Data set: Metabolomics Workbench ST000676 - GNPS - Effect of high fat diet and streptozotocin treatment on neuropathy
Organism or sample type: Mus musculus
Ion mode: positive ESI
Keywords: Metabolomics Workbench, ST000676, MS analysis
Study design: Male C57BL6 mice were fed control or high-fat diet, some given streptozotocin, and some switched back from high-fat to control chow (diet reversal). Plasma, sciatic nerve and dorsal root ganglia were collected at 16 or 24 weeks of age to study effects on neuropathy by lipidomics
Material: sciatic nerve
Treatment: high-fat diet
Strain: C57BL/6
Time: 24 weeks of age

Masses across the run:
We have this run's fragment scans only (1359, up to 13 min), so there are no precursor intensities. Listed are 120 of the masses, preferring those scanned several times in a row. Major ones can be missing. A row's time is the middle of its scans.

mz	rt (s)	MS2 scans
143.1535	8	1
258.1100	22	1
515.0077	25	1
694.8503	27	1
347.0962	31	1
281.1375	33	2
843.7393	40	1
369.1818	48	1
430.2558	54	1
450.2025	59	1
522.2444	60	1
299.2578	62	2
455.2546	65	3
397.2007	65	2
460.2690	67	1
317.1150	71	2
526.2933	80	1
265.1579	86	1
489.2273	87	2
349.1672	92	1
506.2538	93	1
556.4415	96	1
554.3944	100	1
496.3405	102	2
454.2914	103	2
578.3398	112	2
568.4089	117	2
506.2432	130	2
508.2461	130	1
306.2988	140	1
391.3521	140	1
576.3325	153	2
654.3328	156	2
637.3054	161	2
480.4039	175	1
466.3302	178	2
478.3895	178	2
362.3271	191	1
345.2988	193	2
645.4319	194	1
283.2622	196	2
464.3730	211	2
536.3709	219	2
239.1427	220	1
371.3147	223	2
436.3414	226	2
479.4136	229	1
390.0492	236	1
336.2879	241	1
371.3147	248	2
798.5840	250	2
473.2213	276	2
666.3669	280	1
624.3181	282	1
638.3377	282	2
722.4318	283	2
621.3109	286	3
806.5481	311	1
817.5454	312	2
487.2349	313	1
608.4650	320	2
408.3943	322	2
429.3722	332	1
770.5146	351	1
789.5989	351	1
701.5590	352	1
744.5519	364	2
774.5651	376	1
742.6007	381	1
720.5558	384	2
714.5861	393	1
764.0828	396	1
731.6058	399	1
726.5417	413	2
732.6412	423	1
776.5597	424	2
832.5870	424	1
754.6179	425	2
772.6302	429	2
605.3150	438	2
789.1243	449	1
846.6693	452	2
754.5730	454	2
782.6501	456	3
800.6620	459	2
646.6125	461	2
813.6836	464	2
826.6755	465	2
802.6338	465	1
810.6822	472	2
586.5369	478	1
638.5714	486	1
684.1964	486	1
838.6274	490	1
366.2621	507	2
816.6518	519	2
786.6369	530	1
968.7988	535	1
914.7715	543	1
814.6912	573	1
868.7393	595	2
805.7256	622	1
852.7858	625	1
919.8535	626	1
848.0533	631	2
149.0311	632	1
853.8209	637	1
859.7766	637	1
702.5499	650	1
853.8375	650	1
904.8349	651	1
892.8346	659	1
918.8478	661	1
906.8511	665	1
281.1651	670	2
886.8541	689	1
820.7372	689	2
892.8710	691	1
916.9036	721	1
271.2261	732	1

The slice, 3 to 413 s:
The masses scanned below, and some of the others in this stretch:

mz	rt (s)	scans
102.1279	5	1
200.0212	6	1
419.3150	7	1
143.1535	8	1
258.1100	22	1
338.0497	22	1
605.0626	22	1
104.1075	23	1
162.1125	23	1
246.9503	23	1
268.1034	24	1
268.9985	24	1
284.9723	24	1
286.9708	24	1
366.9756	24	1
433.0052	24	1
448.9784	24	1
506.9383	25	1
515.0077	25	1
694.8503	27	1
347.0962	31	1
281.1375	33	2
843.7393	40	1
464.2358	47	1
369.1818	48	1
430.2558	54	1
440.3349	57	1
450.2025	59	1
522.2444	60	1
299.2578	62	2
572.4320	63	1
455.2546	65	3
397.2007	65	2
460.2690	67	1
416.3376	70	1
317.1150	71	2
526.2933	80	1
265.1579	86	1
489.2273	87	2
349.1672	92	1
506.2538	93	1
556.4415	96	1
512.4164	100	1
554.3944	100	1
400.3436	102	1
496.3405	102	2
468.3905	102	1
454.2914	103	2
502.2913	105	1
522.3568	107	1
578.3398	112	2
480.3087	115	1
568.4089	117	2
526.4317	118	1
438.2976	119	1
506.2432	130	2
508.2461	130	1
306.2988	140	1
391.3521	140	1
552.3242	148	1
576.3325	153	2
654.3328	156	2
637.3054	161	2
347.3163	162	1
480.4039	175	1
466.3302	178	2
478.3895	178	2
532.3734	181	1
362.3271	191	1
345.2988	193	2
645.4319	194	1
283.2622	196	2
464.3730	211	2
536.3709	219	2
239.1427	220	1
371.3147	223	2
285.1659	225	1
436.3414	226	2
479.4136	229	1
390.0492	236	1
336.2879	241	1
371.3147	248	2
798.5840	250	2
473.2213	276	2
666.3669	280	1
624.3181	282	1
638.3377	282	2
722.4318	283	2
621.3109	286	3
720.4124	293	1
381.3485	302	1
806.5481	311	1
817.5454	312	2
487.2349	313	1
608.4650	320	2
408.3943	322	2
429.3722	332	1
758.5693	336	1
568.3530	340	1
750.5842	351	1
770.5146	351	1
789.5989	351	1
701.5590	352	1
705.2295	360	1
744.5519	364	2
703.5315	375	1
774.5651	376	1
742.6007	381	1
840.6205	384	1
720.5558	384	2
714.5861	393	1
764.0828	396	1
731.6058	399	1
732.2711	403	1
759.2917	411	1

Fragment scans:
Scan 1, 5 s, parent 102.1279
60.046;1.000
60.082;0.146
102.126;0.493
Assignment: Best ion formula, uncertain: C6H16N+.

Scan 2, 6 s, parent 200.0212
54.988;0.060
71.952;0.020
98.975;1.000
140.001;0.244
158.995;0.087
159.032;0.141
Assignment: Reads as calcium adduct ion (CaC6H10NO4+). (p = 0.80)

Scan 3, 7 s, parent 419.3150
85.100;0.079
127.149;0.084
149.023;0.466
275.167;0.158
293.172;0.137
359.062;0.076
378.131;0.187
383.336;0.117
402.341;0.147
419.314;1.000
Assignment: Ion C26H43O4+, likely [M+H]+ of C26H42O4; structure open.

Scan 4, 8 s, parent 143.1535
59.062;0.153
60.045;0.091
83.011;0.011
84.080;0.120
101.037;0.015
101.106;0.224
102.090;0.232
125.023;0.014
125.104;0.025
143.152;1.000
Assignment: Mass differences fit C3H6 to 101.106, C3H9N to 84.080. By mass alone: 84.080 C5H10N+.

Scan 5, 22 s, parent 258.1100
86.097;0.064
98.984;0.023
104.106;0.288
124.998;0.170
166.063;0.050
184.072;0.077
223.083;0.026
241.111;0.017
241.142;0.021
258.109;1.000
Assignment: C8H20NO6P, seen as [M+H]+. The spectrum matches Glycero-3-phosphocholine, C[N+](C)(C)CCOP(=O)([O-])OCC(O)CO (MSI level 2).
Peaks:
258.109 = C8H21NO6P+ (precursor)
184.072 = C5H15NO4P+ phosphocholine head group
166.063 = C5H13NO3P+ (loss of C3H8O3)
104.106 = C5H14NO+ choline
98.984 = H4O4P+ (loss of C8H17NO2)

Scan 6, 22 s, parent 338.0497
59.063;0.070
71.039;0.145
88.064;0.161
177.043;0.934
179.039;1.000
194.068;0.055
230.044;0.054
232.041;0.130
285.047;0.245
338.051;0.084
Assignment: Reads as inorganic or metal-containing ion. A better scan would help confirm this. (p = 0.77)

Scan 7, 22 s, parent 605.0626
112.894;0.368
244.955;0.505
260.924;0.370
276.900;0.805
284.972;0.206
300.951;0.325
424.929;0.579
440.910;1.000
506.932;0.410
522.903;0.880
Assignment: Reads as inorganic or metal-containing ion. (p = 0.80)

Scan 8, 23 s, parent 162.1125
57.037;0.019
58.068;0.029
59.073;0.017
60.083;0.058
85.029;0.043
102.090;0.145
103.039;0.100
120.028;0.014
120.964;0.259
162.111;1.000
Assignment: Ion formula C7H16NO3+; adduct and structure open.

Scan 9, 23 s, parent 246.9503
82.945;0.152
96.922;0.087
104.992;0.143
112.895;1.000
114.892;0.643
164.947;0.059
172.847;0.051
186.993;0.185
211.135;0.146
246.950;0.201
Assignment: Reads as inorganic or metal-containing ion. (p = 0.80)

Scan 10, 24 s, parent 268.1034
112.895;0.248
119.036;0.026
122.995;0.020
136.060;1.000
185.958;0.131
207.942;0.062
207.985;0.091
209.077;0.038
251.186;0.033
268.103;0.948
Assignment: Likely Adenosine, Nc1ncnc2c1ncn2C1OC(CO)C(O)C1O (C10H13N5O4, [M+H]+). (p = 0.74).
Peaks:
268.103 = C10H14N5O4+ (precursor)
136.060 = C4H10NO4+ (loss of C6H4N4)
Possible structures for C10H13N5O4 [M+H]+ (probability):
Adenosine, Nc1ncnc2c1ncn2C1OC(CO)C(O)C1O 74%
none of these 26%

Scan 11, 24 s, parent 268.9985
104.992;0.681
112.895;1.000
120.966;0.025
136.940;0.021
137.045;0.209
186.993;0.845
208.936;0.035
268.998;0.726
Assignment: Reads as salt cluster ion (C6H9O6Na4+). A better scan would help confirm this. (p = 0.95)

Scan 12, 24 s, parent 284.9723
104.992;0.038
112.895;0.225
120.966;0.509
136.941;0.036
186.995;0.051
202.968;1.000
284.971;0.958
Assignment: Reads as inorganic or metal-containing ion. (p = 0.80)

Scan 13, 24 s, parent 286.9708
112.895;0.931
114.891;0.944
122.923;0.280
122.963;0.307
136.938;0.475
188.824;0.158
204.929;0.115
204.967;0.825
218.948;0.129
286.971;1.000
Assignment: Reads as inorganic or metal-containing ion. (p = 0.80)

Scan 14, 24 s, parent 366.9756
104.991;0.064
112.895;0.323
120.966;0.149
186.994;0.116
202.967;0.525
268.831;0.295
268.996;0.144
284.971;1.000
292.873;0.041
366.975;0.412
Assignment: Reads as inorganic or metal-containing ion. (p = 0.80)

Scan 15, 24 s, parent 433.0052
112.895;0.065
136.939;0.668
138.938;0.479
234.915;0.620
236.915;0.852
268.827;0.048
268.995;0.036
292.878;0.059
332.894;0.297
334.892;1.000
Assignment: Reads as inorganic or metal-containing ion. (p = 0.80)

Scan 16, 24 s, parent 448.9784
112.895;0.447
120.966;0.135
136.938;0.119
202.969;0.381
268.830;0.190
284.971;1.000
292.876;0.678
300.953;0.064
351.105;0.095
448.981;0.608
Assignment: Reads as inorganic or metal-containing ion. (p = 0.80)

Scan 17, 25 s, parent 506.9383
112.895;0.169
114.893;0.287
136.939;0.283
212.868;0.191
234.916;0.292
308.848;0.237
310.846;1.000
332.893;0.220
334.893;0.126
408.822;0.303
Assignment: Reads as inorganic or metal-containing ion. (p = 0.80)

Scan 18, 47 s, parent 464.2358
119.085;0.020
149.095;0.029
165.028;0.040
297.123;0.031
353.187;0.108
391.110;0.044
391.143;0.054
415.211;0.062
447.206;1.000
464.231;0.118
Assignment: Tentative formulas, best first: C27H31FN3O3+, score 0.47.

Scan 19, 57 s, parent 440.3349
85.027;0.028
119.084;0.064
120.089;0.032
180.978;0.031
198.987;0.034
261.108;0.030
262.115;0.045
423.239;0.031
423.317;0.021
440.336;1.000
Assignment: [M+H]+ of CAR 18:2;O, C25H45NO5 (rule-based lipid annotation).
Peaks:
440.336 = C25H46NO5+ (precursor)
119.084 = C9H11+
85.027 = C4H5O2+

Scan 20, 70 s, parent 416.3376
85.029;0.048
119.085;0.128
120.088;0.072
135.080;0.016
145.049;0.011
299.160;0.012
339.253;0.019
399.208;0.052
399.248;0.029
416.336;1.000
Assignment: Ion formula C23H46NO5+; adduct and structure open. (p = 0.93).
Peaks:
416.336 = C23H46NO5+ (precursor)
339.253 = C20H35O4+
145.049 = C6H9O4+
135.080 = C9H11O+
119.085 = C9H11+
85.029 = C4H5O2+

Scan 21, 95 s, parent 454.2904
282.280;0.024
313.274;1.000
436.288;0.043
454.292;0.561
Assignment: LPE 16:0, C21H44NO7P, [M+H]+; lysophosphatidylethanolamine by its class-specific fragments.
Peaks:
454.292 = C21H45NO7P+ (precursor)
313.274 = C19H37O3+ (loss of C2H8NO4P)

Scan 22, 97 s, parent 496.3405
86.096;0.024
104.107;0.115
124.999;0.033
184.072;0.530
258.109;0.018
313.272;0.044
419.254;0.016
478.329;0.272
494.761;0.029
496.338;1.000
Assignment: Lipid: LPC 16:0 (C24H50NO7P, [M+H]+).
Peaks:
496.338 = C24H51NO7P+ (precursor)
478.329 = C24H49NO6P+ (loss of H2O)
313.272 = C19H37O3+ (loss of C5H14NO4P)
184.072 = C5H15NO4P+
124.999 = C2H6O4P+
104.107 = C5H14NO+
86.096 = C5H12N+

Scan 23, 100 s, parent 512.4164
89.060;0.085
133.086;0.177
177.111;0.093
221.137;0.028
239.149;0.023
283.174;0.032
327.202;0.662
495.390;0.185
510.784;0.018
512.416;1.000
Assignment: Ion C26H58NO8+, likely [M+NH4]+ of C26H54O8; structure open. (p = 0.97).
Peaks:
512.416 = C26H58NO8+ (precursor)
495.390 = C26H55O8+ (loss of NH3)
327.202 = C14H31O8+ (loss of C12H27N)
283.174 = C12H27O7+
221.137 = C10H21O5+
177.111 = C8H17O4+
133.086 = C6H13O3+
89.060 = C4H9O2+
Possible structures for C26H54O8 [M+NH4]+ (probability):
Dodecylheptaglycol, CCCCCCCCCCCCOCCOCCOCCOCCOCCOCCOCCO 18%
CCCCCCCCCCC(C)OCCOCCOCCOCCOCCOCCOCCO (in silico) 7%
CCCCCCCC(CCCC)OCCOCCOCCOCCOCCOCCOCCO 6%
none of these 69%

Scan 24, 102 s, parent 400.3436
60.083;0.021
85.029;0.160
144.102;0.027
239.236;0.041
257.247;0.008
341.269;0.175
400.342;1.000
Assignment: Ion formula C23H46NO4+; adduct and structure open. (p = 1.00).
Peaks:
400.342 = C23H46NO4+ (precursor)
341.269 = C20H37O4+ (loss of C3H9N)
257.247 = C16H33O2+ (loss of C7H13NO2)
239.236 = C16H31O+ (loss of C7H15NO3)
144.102 = C7H14NO2+

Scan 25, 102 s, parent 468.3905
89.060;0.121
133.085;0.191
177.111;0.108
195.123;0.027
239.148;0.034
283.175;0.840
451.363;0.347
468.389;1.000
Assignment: Ion C24H54NO7+, likely [M+NH4]+ of C24H50O7; structure open. (p = 0.98). Class: Organooxygen compounds.
Peaks:
468.389 = C24H54NO7+ (precursor)
451.363 = C24H51O7+ (loss of NH3)
283.175 = C12H27O7+ (loss of C12H27N)
239.148 = C10H23O6+
Possible structures for C24H50O7 [M+NH4]+ (probability):
Hexaethylene glycol monododecyl ether, CCCCCCCCCCCCOCCOCCOCCOCCOCCOCCO 45%
CCCCCCCCCCC(C)OCCOCCOCCOCCOCCOCCO (in silico) 4%
CCCCCCCC(CCCC)OCCOCCOCCOCCOCCOCCO 3%
none of these 48%

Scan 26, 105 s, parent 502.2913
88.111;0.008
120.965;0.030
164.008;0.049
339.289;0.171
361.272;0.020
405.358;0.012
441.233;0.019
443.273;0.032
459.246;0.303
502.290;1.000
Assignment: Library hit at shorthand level: LPE 18:1 | C23H46NO7P | [M+Na]+.
Peaks:
502.290 = C23H46NNaO7P+ (precursor)
459.246 = C21H41NaO7P+ (loss of C2H5N)
361.272 = C21H38NaO3+ (loss of C2H8NO4P)
339.289 = C21H39O3+ (loss of C2H7NNaO4P)
164.008 = C2H8NNaO4P+

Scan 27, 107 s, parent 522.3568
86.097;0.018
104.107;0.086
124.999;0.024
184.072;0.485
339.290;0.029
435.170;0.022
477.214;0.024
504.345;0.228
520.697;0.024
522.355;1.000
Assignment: [M+H]+ of LPC 18:1, C26H52NO7P (rule-based lipid annotation).
Peaks:
522.355 = C26H53NO7P+ (precursor)
504.345 = C26H51NO6P+ (loss of H2O)
339.290 = C21H39O3+ (loss of C5H14NO4P)
184.072 = C5H15NO4P+
124.999 = C2H6O4P+
104.107 = C5H14NO+

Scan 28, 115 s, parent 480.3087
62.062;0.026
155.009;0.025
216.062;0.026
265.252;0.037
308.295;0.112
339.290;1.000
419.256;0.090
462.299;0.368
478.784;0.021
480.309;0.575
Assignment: [M+H]+ of LPE 18:1, C23H46NO7P (rule-based lipid annotation). The chain is known only by its carbons and double bonds.
Peaks:
480.309 = C23H47NO7P+ (precursor)
462.299 = C23H45NO6P+ (loss of H2O)
419.256 = C21H40O6P+ (loss of C2H7NO)
339.290 = C21H39O3+ (loss of C2H8NO4P)
308.295 = C20H38NO+ (loss of C3H9O6P)

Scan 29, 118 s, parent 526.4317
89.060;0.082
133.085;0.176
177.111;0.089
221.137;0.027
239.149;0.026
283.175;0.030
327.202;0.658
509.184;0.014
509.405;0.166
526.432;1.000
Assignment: Ion C27H60NO8+, likely [M+NH4]+ of C27H56O8; structure open. (p = 0.92). Class: Organooxygen compounds.
Peaks:
526.432 = C27H60NO8+ (precursor)
509.405 = C27H57O8+ (loss of NH3)
327.202 = C14H31O8+ (loss of C13H29N)
283.175 = C12H27O7+
239.149 = C10H23O6+

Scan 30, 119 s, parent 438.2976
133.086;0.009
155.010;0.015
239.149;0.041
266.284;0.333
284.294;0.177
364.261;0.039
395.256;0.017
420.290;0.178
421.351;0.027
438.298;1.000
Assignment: [M+H]+ of LPE O-16:1, C21H44NO6P. (p = 0.93).
Peaks:
438.298 = C21H45NO6P+ (precursor)
395.256 = C19H40O6P+ (loss of C2H5N)
364.261 = C18H39NO4P+ (loss of C3H6O2)
284.294 = C18H38NO+ (loss of C3H7O5P)
266.284 = C18H36N+ (loss of C3H9O6P)
155.010 = C3H8O5P+

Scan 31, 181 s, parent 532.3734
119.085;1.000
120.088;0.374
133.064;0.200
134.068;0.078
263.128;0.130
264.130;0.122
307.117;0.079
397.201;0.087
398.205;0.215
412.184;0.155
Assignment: A weak lead: LPC O-18:0, C26H56NO6P, [M+Na]+. This ion alone may not settle the call. (p = 0.64).
Peaks:
133.064 = C9H9O+
119.085 = C9H11+

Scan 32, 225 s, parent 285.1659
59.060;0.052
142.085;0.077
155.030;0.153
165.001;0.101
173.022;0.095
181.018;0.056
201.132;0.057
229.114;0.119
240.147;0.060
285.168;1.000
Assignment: By mass alone: 59.060 C2H7N2+.

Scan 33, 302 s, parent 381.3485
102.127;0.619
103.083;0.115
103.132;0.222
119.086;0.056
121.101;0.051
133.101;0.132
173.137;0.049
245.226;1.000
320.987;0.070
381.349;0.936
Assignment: Tentative formulas, best first: C23H45N2O2+, score 0.12. By mass alone: 133.101 C10H13+, 121.101 C9H13+, 119.086 C9H11+, 102.127 C6H16N+.

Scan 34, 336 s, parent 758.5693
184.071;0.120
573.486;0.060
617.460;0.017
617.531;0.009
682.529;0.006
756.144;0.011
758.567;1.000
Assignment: Ion formula C42H81NO8P+; adduct and structure open.

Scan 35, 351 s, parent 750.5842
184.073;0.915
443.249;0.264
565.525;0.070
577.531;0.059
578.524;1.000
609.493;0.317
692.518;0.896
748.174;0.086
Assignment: Tentative formulas, best first: C42H81NNaO8+, score 0.08.

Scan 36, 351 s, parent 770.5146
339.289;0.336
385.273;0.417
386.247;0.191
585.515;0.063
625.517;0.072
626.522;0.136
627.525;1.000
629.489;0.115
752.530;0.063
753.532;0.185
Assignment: Best ion formula, uncertain: C45H73NO7P+.

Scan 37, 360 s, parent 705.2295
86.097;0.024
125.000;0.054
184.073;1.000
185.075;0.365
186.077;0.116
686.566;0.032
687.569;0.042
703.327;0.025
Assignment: Tentative formulas, best first: C33H38FN2O14+, score 0.81.

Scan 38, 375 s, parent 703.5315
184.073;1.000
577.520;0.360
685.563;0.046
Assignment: Tentative formulas, best first: C39H76O8P+, score 0.11.

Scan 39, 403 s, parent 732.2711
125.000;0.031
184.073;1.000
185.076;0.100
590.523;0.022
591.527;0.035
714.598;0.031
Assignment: No annotation.

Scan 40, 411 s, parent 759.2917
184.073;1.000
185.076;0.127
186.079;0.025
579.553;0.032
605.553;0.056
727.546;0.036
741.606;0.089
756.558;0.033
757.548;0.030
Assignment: Tentative formulas, best first: C42H44N2NaO10+, score 0.11.

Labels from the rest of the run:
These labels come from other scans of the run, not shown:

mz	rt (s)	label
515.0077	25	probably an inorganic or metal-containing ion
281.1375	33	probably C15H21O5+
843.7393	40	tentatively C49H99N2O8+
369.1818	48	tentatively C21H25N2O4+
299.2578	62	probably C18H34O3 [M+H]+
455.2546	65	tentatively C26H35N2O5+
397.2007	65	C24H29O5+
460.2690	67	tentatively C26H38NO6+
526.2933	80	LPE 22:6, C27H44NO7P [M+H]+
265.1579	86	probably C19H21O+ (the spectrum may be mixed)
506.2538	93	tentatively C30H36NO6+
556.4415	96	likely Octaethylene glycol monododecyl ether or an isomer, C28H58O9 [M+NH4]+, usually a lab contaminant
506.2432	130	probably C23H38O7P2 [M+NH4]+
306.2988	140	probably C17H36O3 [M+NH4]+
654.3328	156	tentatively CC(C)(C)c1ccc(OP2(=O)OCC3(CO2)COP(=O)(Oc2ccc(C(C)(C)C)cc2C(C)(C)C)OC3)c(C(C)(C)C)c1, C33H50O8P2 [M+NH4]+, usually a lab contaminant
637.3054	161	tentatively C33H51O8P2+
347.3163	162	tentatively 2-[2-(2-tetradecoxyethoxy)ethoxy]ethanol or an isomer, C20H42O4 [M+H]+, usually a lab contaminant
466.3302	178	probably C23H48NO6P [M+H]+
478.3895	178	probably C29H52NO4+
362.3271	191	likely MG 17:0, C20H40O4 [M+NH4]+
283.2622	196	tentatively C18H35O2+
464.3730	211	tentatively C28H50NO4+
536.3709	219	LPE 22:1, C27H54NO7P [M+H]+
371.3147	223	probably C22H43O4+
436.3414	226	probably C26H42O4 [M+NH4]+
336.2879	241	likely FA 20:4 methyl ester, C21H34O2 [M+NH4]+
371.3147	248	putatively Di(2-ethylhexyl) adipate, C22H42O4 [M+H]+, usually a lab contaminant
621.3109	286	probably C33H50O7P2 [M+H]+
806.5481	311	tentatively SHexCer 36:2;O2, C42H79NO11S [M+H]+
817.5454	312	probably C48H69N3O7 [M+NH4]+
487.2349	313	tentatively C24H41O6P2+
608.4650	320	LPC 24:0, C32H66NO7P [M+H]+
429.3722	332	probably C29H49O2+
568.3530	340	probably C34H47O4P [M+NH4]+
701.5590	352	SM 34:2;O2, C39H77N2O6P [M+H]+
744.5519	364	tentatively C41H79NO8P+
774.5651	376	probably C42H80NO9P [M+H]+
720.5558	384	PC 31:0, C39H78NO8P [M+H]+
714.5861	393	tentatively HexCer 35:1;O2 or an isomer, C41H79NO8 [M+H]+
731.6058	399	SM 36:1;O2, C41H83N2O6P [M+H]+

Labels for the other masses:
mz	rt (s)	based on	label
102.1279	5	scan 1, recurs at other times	tentatively C6H16N+ (perhaps background, or a peak's tail)
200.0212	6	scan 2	probably a calcium adduct ion
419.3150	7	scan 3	probably C26H42O4 [M+H]+
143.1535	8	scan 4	unlabelled
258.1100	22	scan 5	putatively Glycero-3-phosphocholine, C8H20NO6P [M+H]+
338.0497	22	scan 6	probably an inorganic or metal-containing ion
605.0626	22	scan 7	probably an inorganic or metal-containing ion
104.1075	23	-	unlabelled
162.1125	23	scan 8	probably C7H16NO3+
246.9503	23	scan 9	probably an inorganic or metal-containing ion
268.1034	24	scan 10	likely Adenosine, C10H13N5O4 [M+H]+
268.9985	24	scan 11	probably a salt cluster ion
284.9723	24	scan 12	probably an inorganic or metal-containing ion
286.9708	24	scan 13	probably an inorganic or metal-containing ion
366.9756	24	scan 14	probably an inorganic or metal-containing ion
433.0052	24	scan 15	probably an inorganic or metal-containing ion
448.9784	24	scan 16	probably an inorganic or metal-containing ion
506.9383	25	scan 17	probably an inorganic or metal-containing ion
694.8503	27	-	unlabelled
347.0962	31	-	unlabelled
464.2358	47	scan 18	unlabelled
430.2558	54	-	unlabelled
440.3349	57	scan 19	CAR 18:2;O, C25H45NO5 [M+H]+
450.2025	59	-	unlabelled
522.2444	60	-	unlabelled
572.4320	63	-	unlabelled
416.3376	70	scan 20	C23H46NO5+
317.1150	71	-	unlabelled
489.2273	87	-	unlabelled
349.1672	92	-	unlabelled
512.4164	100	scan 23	probably C26H54O8 [M+NH4]+
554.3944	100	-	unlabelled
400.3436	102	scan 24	C23H46NO4+
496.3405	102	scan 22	LPC 16:0, C24H50NO7P [M+H]+
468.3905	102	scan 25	probably C24H50O7 [M+NH4]+
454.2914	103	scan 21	LPE 16:0, C21H44NO7P [M+H]+
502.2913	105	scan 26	putatively LPE 18:1, C23H46NO7P [M+Na]+
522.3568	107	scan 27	LPC 18:1, C26H52NO7P [M+H]+
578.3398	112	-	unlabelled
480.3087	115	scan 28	LPE 18:1, C23H46NO7P [M+H]+
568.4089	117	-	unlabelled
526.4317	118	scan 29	probably C27H56O8 [M+NH4]+
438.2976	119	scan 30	LPE O-16:1, C21H44NO6P [M+H]+
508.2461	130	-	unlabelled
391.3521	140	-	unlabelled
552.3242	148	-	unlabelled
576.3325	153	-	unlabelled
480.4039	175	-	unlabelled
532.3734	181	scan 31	tentatively LPC O-18:0, C26H56NO6P [M+Na]+
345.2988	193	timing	probably [M+H]+ of the molecule that gives 362.3271 (likely MG 17:0)
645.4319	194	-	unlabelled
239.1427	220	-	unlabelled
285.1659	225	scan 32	unlabelled
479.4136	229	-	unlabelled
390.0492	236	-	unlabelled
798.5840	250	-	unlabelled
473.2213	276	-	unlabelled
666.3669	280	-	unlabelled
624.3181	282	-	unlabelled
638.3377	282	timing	probably [M+NH4]+ of the molecule that gives 621.3109 (C33H50O7P2)
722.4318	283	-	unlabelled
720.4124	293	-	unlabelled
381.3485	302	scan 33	unlabelled
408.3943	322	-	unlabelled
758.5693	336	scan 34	probably C42H81NO8P+
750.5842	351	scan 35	unlabelled
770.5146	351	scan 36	tentatively C45H73NO7P+
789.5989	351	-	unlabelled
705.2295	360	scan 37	unlabelled
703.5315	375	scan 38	unlabelled
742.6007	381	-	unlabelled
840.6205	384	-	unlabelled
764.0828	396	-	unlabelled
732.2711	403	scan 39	unlabelled
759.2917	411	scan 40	unlabelled

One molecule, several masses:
- At 191 s, 2 masses probably come from one molecule, likely MG 17:0 (C20H40O4): 362.3271 [M+NH4]+ and 345.2988 [M+H]+.
- At 286 s, 2 masses probably come from one molecule, C33H50O7P2: 621.3109 [M+H]+ and 638.3377 [M+NH4]+.